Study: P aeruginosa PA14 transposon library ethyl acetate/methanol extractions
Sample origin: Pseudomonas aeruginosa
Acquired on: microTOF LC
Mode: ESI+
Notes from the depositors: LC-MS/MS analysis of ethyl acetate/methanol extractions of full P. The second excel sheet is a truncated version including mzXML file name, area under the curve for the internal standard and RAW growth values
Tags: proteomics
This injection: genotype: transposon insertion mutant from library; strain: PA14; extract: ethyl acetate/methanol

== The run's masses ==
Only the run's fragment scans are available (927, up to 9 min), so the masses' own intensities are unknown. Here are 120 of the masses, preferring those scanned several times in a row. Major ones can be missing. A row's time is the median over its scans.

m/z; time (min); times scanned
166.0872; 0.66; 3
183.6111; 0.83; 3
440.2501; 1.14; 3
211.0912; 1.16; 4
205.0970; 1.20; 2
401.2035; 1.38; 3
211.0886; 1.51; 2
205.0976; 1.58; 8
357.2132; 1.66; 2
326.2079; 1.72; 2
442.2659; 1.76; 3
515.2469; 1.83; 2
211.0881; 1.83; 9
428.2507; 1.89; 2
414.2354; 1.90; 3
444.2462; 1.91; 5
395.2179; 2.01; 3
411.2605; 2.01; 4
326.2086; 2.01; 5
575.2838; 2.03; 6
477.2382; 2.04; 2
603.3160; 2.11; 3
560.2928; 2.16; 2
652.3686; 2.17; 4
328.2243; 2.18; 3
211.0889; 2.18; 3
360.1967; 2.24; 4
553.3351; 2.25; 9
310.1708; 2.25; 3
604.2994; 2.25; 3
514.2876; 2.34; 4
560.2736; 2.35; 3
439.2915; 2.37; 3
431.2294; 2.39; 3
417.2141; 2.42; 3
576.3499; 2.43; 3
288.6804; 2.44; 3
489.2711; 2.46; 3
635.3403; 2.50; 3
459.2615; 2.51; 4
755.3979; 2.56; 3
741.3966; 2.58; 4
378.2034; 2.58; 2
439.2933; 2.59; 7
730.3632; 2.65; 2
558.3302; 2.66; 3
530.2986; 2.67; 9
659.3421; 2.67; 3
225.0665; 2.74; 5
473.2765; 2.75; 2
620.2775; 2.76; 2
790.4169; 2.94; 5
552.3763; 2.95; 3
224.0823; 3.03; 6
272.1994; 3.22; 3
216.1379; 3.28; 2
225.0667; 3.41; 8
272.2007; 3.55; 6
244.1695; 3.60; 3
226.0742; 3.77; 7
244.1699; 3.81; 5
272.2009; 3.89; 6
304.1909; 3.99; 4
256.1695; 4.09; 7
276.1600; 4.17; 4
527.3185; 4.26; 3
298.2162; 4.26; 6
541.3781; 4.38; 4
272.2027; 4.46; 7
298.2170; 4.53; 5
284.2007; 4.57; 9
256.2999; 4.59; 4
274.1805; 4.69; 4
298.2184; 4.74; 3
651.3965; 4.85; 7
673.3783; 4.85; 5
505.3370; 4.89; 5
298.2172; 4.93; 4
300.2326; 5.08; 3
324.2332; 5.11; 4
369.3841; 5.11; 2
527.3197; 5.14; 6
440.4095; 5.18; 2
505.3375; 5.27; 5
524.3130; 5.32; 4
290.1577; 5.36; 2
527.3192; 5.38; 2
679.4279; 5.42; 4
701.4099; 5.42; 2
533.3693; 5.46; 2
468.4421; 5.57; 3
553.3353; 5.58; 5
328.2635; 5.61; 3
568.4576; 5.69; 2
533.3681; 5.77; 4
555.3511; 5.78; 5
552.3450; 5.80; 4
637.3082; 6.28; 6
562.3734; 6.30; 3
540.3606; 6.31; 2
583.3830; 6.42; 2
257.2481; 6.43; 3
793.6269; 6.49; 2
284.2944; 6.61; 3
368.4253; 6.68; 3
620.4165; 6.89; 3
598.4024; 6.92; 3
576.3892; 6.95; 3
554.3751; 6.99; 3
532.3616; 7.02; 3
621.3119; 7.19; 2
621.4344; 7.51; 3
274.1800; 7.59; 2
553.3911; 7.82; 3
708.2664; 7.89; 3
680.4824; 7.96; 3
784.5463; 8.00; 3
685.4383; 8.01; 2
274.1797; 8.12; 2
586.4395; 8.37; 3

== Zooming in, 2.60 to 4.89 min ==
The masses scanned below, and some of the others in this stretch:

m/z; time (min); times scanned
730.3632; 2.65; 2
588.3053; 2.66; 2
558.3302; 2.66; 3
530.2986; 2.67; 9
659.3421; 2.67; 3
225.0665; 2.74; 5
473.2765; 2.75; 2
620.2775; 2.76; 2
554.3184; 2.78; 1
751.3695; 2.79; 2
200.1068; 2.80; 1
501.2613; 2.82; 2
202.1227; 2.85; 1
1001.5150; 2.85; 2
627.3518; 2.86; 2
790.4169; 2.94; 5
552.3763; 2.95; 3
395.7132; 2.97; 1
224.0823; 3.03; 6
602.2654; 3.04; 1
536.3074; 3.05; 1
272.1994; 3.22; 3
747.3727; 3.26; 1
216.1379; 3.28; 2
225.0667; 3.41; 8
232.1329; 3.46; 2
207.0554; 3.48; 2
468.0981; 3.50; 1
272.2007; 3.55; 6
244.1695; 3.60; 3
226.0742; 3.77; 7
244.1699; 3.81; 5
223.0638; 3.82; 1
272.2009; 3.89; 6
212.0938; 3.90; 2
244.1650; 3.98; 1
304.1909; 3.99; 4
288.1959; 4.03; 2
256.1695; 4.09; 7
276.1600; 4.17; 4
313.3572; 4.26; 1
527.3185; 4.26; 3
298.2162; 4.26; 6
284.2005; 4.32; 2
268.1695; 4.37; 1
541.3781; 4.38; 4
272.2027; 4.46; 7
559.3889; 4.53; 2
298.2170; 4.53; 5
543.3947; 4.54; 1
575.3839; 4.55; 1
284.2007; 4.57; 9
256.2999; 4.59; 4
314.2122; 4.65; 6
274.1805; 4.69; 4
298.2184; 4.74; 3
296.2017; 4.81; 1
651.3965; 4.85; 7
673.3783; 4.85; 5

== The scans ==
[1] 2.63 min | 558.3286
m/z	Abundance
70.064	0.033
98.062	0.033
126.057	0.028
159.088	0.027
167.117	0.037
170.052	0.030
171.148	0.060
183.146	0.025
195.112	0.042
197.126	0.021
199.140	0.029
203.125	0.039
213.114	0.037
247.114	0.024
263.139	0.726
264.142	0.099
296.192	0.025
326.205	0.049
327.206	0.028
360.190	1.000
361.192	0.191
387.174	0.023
Fragments: 263.139 C14H19N2O3+, 195.112 C10H15N2O2+, 171.148 C9H19N2O+. Likely CC(C)C(N)C(=O)NC(C(=O)N1CCCC1C(=O)N1CCCC1C(=O)NC(Cc1ccccc1)C(=O)O)C(C)C or a close isomer (C29H43N5O6, [M+H]+). Class: Polypeptides.

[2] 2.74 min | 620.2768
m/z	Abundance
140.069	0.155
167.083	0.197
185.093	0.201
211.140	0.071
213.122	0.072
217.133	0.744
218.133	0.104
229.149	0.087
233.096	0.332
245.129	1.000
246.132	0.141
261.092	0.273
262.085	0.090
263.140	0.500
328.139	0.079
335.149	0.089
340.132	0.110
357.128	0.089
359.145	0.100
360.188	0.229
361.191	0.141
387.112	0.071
C29H42N5O8S+; most likely C29H41N5O8S as [M+H]+. No structure assigned. This scan alone may not settle the call.
Chance of each structure for C29H41N5O8S [M+H]+:
- 0.21 CSCCC(NC(=O)C(N)CCC(=O)O)C(=O)N1CCCC1C(=O)NC(Cc1ccccc1)C(=O)N1CCCC1C(=O)O (in silico)
- 0.79 other

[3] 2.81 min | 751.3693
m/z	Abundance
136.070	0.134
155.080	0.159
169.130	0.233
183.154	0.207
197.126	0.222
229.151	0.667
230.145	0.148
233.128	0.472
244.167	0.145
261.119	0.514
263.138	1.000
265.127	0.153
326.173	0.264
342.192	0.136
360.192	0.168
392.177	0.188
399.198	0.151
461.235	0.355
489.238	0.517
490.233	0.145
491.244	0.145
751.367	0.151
[M+H]+ of C38H50N6O10; a weak lead is CC(C)C(NC(=O)C1CCCN1C(=O)C(N)Cc1ccc(O)cc1)C(=O)NC(CCC(=O)O)C(=O)N1CCCC1C(=O)NC(Cc1ccccc1)C(=O)O or something close to it. This scan alone may not settle the call.

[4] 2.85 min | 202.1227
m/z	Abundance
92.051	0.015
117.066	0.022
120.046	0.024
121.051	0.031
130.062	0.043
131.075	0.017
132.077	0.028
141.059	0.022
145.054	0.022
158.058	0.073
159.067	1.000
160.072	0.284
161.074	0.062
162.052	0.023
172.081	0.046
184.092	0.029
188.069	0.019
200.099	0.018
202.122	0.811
Tentatively 2-butyl-1H-quinolin-4-one, CCCCc1cc(=O)c2ccccc2[nH]1 (C13H15NO, [M+H]+). This scan alone may not settle the call.
Chance of each structure for C13H15NO [M+H]+:
- 0.54 2-butyl-1H-quinolin-4-one, CCCCc1cc(=O)c2ccccc2[nH]1
- 0.03 2-(2-methylpropyl)-1H-quinolin-4-one, CC(C)Cc1cc(=O)c2ccccc2[nH]1
- 0.43 other

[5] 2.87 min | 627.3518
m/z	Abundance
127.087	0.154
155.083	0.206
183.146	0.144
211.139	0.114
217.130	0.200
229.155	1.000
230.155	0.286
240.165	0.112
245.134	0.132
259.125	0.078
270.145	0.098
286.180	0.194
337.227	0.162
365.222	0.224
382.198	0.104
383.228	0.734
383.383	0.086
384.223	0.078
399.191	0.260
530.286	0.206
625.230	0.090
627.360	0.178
Fragments: 365.222 C23H29N2O2+, 230.155 C15H20NO+, 229.155 C11H21N2O3+, 155.083 C7H11N2O2+. C32H47N6O7+; most likely C32H46N6O7 as [M+H]+. No structure assigned.
Chance of each structure for C32H46N6O7 [M+H]+:
- 0.43 Isoleucine, L-prolyl-phenylalanyl-prolylglycyl-prolyl-, CCC(C)C(NC(=O)C1CCCN1C(=O)CNC(=O)C1CCCN1C(=O)C(Cc1ccccc1)NC(=O)C1CCCN1)C(=O)O
- 0.57 other

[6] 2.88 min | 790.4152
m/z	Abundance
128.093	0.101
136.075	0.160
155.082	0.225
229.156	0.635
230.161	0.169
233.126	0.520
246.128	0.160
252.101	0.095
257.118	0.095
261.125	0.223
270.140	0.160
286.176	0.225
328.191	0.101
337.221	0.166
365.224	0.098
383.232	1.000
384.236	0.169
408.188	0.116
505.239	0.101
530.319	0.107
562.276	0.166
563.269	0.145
Peaks explained: 155.082 C7H11N2O2+, 136.075 C8H10NO+. [M+H]+ of C41H55N7O9; a weak lead is CCC(C)C(NC(=O)C1CCCN1C(=O)CNC(=O)C1CCCN1C(=O)C(Cc1ccccc1)NC(=O)C1CCCN1C(=O)C(N)Cc1ccc(O)cc1)C(=O)O or something close to it.

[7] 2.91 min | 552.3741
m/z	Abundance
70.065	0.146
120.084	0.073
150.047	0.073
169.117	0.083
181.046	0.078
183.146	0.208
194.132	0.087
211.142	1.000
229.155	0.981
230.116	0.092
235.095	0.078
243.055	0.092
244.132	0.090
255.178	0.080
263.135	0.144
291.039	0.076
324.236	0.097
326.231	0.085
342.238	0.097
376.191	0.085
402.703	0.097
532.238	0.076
Ion formula probably C28H50N5O6+.
Chance of each structure for C28H49N5O6 [M+H]+:
- 0.12 CCC(C)C(N)C(=O)N1CCCC1C(=O)NC(C(=O)N1CCCC1C(=O)NC(C(=O)O)C(C)CC)C(C)CC (in silico)
- 0.88 other

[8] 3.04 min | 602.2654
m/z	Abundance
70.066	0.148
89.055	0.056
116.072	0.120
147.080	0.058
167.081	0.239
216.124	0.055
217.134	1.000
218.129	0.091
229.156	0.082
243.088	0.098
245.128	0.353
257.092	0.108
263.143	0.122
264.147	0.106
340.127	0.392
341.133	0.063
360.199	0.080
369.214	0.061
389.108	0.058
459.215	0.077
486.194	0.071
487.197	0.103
C29H40N5O7S+; most likely C29H39N5O7S as [M+H]+. No structure assigned. This scan alone may not settle the call.
Chance of each structure for C29H39N5O7S [M+H]+:
- 0.16 CSCCC(NC(=O)C1CCC(=O)N1)C(=O)N1CCCC1C(=O)NC(Cc1ccccc1)C(=O)N1CCCC1C(=O)O (in silico)
- 0.84 other

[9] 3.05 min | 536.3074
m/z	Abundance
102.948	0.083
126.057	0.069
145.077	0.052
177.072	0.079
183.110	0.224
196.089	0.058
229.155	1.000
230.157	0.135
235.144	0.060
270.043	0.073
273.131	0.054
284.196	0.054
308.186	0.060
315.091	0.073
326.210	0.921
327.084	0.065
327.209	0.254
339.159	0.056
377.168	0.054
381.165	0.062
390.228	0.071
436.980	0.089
C26H42N5O7+; most likely C26H41N5O7 as [M+H]+. No structure assigned. This scan alone may not settle the call.
Chance of each structure for C26H41N5O7 [M+H]+:
- 0.08 CCC(C)C(NC(=O)C1CCCN1C(=O)C1CCCN1C(=O)C(NC(=O)C1CCC(=O)N1)C(C)C)C(=O)O (in silico)
- 0.05 CC(C)CC(NC(=O)C1CCCN1C(=O)C1CCCN1C(=O)C(NC(=O)C1CCC(=O)N1)C(C)C)C(=O)O (in silico)
- 0.87 other

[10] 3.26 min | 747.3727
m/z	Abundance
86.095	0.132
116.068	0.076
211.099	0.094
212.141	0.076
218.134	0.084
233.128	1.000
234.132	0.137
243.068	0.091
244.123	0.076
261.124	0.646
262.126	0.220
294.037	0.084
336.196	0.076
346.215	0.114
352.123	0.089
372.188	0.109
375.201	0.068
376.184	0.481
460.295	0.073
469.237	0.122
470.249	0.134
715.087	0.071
C39H51N6O9+; most likely C39H50N6O9 as [M+H]+. No structure assigned. This scan alone may not settle the call.

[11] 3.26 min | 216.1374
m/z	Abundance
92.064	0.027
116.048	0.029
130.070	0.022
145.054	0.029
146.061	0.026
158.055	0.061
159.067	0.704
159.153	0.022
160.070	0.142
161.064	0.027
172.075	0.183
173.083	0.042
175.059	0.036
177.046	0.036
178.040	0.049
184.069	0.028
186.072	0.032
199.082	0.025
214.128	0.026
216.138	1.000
[M+H]+ of C14H17NO; a weak lead is 4-pentyl-1H-quinolin-2-one, CCCCCc1cc(=O)[nH]c2ccccc12 or something close to it. This scan alone may not settle the call.

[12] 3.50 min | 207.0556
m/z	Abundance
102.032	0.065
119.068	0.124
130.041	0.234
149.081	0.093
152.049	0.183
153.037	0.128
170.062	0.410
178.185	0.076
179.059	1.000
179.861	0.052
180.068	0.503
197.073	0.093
Losses from the precursor: CO to 179.059. Fragment formulas: 179.059 C12H7N2+, 152.049 C11H6N+. Composition C13H7N2O+; not identified further.

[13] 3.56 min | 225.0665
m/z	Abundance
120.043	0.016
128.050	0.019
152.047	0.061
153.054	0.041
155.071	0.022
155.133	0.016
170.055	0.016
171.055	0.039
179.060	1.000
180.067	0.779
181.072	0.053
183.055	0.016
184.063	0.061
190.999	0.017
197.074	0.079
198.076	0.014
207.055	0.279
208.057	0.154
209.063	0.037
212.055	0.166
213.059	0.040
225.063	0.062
Assigned product ions: 207.055 C13H7N2O+, 179.060 C12H7N2+. Best structure, with high confidence: phenazine-1-carboxylic acid, O=C(O)c1cccc2nc3ccccc3nc12 (C13H8N2O2, [M+H]+). Class: Diazanaphthalenes.
Chance of each structure for C13H8N2O2 [M+H]+:
- 0.96 phenazine-1-carboxylic acid, O=C(O)c1cccc2nc3ccccc3nc12
- 0.04 other

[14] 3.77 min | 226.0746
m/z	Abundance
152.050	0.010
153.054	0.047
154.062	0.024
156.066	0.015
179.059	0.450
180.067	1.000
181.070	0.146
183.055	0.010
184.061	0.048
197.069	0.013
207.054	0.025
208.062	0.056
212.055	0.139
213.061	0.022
Likely calcium adduct ion: CaC6H18O6+. This scan alone may not settle the call.

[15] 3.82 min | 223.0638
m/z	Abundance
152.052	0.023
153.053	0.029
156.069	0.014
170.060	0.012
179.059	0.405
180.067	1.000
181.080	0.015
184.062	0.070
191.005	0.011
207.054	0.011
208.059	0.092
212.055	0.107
Likely calcium adduct ion: CaC10H15O3+.

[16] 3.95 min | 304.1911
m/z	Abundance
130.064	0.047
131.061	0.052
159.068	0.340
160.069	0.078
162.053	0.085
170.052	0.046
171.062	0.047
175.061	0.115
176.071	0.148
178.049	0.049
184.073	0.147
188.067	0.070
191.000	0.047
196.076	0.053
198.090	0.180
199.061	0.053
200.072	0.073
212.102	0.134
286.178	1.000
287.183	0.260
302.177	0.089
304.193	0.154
Losses from the precursor: H2O to 286.178. Ion formula probably C18H26NO3+. This scan alone may not settle the call.

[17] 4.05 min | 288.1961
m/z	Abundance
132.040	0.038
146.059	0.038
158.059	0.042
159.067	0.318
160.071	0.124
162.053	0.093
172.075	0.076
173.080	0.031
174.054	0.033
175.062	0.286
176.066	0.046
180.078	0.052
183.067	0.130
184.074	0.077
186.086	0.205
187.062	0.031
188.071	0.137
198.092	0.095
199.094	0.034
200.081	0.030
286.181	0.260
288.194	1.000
Peaks explained: 188.071 C11H10NO2+, 172.075 C11H10NO+, 162.053 C9H8NO2+, 158.059 C10H8NO+. Composition C18H26NO2+; not identified further.

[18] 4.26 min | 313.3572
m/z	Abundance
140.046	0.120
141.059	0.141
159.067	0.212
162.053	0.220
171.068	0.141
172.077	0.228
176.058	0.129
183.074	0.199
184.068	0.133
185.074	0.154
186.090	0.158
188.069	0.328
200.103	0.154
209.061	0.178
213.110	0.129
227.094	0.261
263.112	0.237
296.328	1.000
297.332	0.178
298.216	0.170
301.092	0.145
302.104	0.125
Losses from the precursor: NH3 to 296.328. Ion formula probably C20H45N2+. Much of the strong signal is not assigned to this ion.

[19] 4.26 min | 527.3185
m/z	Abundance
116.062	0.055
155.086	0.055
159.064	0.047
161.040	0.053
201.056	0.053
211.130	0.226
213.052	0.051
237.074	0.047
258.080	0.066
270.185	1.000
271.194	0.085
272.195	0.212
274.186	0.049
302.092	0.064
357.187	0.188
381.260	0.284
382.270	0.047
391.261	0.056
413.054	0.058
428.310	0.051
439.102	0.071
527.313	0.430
Losses from the precursor: C6H10O4 to 381.260. Assigned product ions: 159.064 C7H11O4+, 155.086 C12H11+. Ion formula probably C26H48NaO9+.

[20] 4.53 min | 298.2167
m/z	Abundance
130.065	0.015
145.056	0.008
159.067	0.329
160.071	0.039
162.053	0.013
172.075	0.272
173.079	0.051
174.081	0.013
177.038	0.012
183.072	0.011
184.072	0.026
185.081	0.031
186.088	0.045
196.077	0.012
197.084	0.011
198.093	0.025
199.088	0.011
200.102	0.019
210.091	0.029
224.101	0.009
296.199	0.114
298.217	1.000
Assigned ions: 198.093 C13H12NO+, 172.075 C11H10NO+, 130.065 C9H8N+. [M+H]+ of C20H27NO; a weak lead is CCCCCCCCC=CCc1cc(=O)c2ccccc2[nH]1 or something close to it.

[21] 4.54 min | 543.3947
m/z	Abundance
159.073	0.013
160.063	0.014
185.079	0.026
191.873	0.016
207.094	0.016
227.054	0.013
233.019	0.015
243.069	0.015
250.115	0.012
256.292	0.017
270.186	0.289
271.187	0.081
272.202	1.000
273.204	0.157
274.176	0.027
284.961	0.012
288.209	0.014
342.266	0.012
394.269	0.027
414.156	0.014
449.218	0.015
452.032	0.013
Peaks explained: 272.202 C18H26NO+, 270.186 C18H24NO+. Ion formula probably C36H51N2O2+.

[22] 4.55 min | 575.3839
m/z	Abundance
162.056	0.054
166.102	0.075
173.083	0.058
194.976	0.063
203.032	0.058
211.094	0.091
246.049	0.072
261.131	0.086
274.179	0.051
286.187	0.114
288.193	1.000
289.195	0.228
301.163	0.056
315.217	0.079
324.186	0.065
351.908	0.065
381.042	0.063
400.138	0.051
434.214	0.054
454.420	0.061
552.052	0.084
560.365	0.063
Ion formula probably C36H51N2O4+. Another ion of the same compound would help confirm this.

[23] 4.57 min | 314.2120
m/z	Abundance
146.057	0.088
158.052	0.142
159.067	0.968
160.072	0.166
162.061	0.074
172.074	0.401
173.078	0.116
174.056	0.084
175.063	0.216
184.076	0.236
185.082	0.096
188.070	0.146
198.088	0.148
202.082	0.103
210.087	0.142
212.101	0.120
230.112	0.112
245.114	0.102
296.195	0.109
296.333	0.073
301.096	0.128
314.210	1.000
Ion formula probably C20H28NO2+. This scan alone may not settle the call.
Chance of each structure for C20H27NO2 [M+H]+:
- 0.08 1-hydroxy-2-[(Z)-undec-4-enyl]quinolin-4-one, CCCCCCC=CCCCc1cc(=O)c2ccccc2n1O
- 0.03 1-methoxy-3-methyl-2-[(E)-non-2-enyl]quinolin-4-one, CCCCCCC=CCc1c(C)c(=O)c2ccccc2n1OC
- 0.03 2-((Z)-undec-4'-enyl)-4-hydroxyquinoline N-oxide, CCCCCCC=CCCCc1cc(O)c2ccccc2[n+]1[O-]
- 0.03 3-ethyl-2-[(E)-1-hydroxynon-2-enyl]-1H-quinolin-4-one, CCCCCCC=CC(O)c1[nH]c2ccccc2c(=O)c1CC
- 0.83 other

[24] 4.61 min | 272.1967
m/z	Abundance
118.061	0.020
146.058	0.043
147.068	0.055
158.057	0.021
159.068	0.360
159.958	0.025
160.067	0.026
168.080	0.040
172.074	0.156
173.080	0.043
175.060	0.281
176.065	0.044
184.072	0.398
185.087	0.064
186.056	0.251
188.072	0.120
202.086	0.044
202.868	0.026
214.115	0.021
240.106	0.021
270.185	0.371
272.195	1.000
Likely magnesium adduct ion: MgC13H27N3Na+.

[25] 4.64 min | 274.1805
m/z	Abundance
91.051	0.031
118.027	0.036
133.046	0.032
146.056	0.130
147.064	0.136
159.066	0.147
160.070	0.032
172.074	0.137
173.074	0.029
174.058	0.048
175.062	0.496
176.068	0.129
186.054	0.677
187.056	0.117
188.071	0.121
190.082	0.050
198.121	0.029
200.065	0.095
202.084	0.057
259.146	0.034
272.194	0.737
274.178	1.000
Ion formula probably C17H24NO2+. This scan alone may not settle the call.

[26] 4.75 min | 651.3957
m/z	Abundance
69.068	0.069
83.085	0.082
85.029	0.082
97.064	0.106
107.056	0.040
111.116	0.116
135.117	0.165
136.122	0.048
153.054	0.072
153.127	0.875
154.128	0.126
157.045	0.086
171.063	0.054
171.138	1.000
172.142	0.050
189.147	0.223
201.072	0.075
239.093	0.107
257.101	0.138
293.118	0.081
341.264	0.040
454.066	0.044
Peaks explained: 171.138 C10H19O2+, 153.127 C10H17O+. [M+H]+ of C32H58O13; a weak lead is Rha-Rha-C10-C10, CCCCCCCC(CC(=O)O)OC(=O)CC(CCCCCCC)OC1OC(C)C(O)C(O)C1OC1OC(C)C(O)C(O)C1O or something close to it.

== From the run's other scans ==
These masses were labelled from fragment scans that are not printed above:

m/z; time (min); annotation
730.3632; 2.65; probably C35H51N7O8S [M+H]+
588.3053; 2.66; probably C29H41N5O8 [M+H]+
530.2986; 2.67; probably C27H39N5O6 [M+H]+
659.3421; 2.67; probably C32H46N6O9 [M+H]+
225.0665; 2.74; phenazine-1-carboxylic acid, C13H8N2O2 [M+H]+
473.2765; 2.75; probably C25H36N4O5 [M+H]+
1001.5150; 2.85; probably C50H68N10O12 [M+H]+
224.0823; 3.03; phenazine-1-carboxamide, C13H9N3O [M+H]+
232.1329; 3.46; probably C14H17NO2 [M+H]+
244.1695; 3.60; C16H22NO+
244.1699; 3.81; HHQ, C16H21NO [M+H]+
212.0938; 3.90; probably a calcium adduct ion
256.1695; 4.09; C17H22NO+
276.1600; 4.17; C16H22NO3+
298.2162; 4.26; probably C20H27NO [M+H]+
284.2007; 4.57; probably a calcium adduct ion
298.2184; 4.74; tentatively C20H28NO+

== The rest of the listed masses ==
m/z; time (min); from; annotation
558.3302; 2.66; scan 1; likely CC(C)C(N)C(=O)NC(C(=O)N1CCCC1C(=O)N1CCCC1C(=O)NC(Cc1ccccc1)C(=O)O)C(C)C or an isomer, C29H43N5O6 [M+H]+
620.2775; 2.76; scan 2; probably C29H41N5O8S [M+H]+
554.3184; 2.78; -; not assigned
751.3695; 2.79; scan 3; tentatively CC(C)C(NC(=O)C1CCCN1C(=O)C(N)Cc1ccc(O)cc1)C(=O)NC(CCC(=O)O)C(=O)N1CCCC1C(=O)NC(Cc1ccccc1)C(=O)O or an isomer, C38H50N6O10 [M+H]+
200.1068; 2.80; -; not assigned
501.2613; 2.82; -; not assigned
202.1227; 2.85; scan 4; tentatively 2-butyl-1H-quinolin-4-one, C13H15NO [M+H]+
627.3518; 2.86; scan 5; probably C32H46N6O7 [M+H]+
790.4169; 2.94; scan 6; tentatively CCC(C)C(NC(=O)C1CCCN1C(=O)CNC(=O)C1CCCN1C(=O)C(Cc1ccccc1)NC(=O)C1CCCN1C(=O)C(N)Cc1ccc(O)cc1)C(=O)O or an isomer, C41H55N7O9 [M+H]+
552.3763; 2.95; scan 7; tentatively C28H50N5O6+
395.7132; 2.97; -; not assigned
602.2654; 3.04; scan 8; probably C29H39N5O7S [M+H]+
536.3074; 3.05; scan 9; probably C26H41N5O7 [M+H]+
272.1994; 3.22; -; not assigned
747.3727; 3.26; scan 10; probably C39H50N6O9 [M+H]+
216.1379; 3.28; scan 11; tentatively 4-pentyl-1H-quinolin-2-one or an isomer, C14H17NO [M+H]+
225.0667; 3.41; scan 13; phenazine-1-carboxylic acid, C13H8N2O2 [M+H]+
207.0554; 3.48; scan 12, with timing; probably [M+H-H2O]+ of the molecule that gives 225.0667 (phenazine-1-carboxylic acid)
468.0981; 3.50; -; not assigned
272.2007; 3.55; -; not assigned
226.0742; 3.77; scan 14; probably a calcium adduct ion
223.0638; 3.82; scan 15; probably a calcium adduct ion
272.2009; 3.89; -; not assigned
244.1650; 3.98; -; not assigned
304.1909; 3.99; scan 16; tentatively C18H26NO3+
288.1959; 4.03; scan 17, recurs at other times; probably C18H26NO2+ (perhaps background, or a peak's tail)
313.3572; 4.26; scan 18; tentatively C20H45N2+ (the spectrum may be mixed)
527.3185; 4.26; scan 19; tentatively C26H48NaO9+
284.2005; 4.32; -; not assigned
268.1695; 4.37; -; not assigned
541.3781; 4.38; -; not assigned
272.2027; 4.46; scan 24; probably a magnesium adduct ion
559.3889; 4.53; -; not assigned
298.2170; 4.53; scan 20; tentatively CCCCCCCCC=CCc1cc(=O)c2ccccc2[nH]1 or an isomer, C20H27NO [M+H]+
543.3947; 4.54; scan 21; tentatively C36H51N2O2+
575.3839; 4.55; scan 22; tentatively C36H51N2O4+
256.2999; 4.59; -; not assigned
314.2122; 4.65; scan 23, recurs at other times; tentatively C20H28NO2+ (perhaps background, or a peak's tail)
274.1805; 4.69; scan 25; tentatively C17H24NO2+
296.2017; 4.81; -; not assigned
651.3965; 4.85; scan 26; tentatively Rha-Rha-C10-C10 or an isomer, C32H58O13 [M+H]+
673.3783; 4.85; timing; probably [M+Na]+ of the molecule that gives 651.3965 (tentatively Rha-Rha-C10-C10 or an isomer)

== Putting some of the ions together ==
- At 3.41 min, 2 masses probably come from one molecule, phenazine-1-carboxylic acid (C13H8N2O2): 225.0667 [M+H]+ and 207.0554 [M+H-H2O]+.
- At 4.85 min, 2 masses probably come from one molecule, tentatively Rha-Rha-C10-C10 or an isomer (C32H58O13): 651.3965 [M+H]+ and 673.3783 [M+Na]+.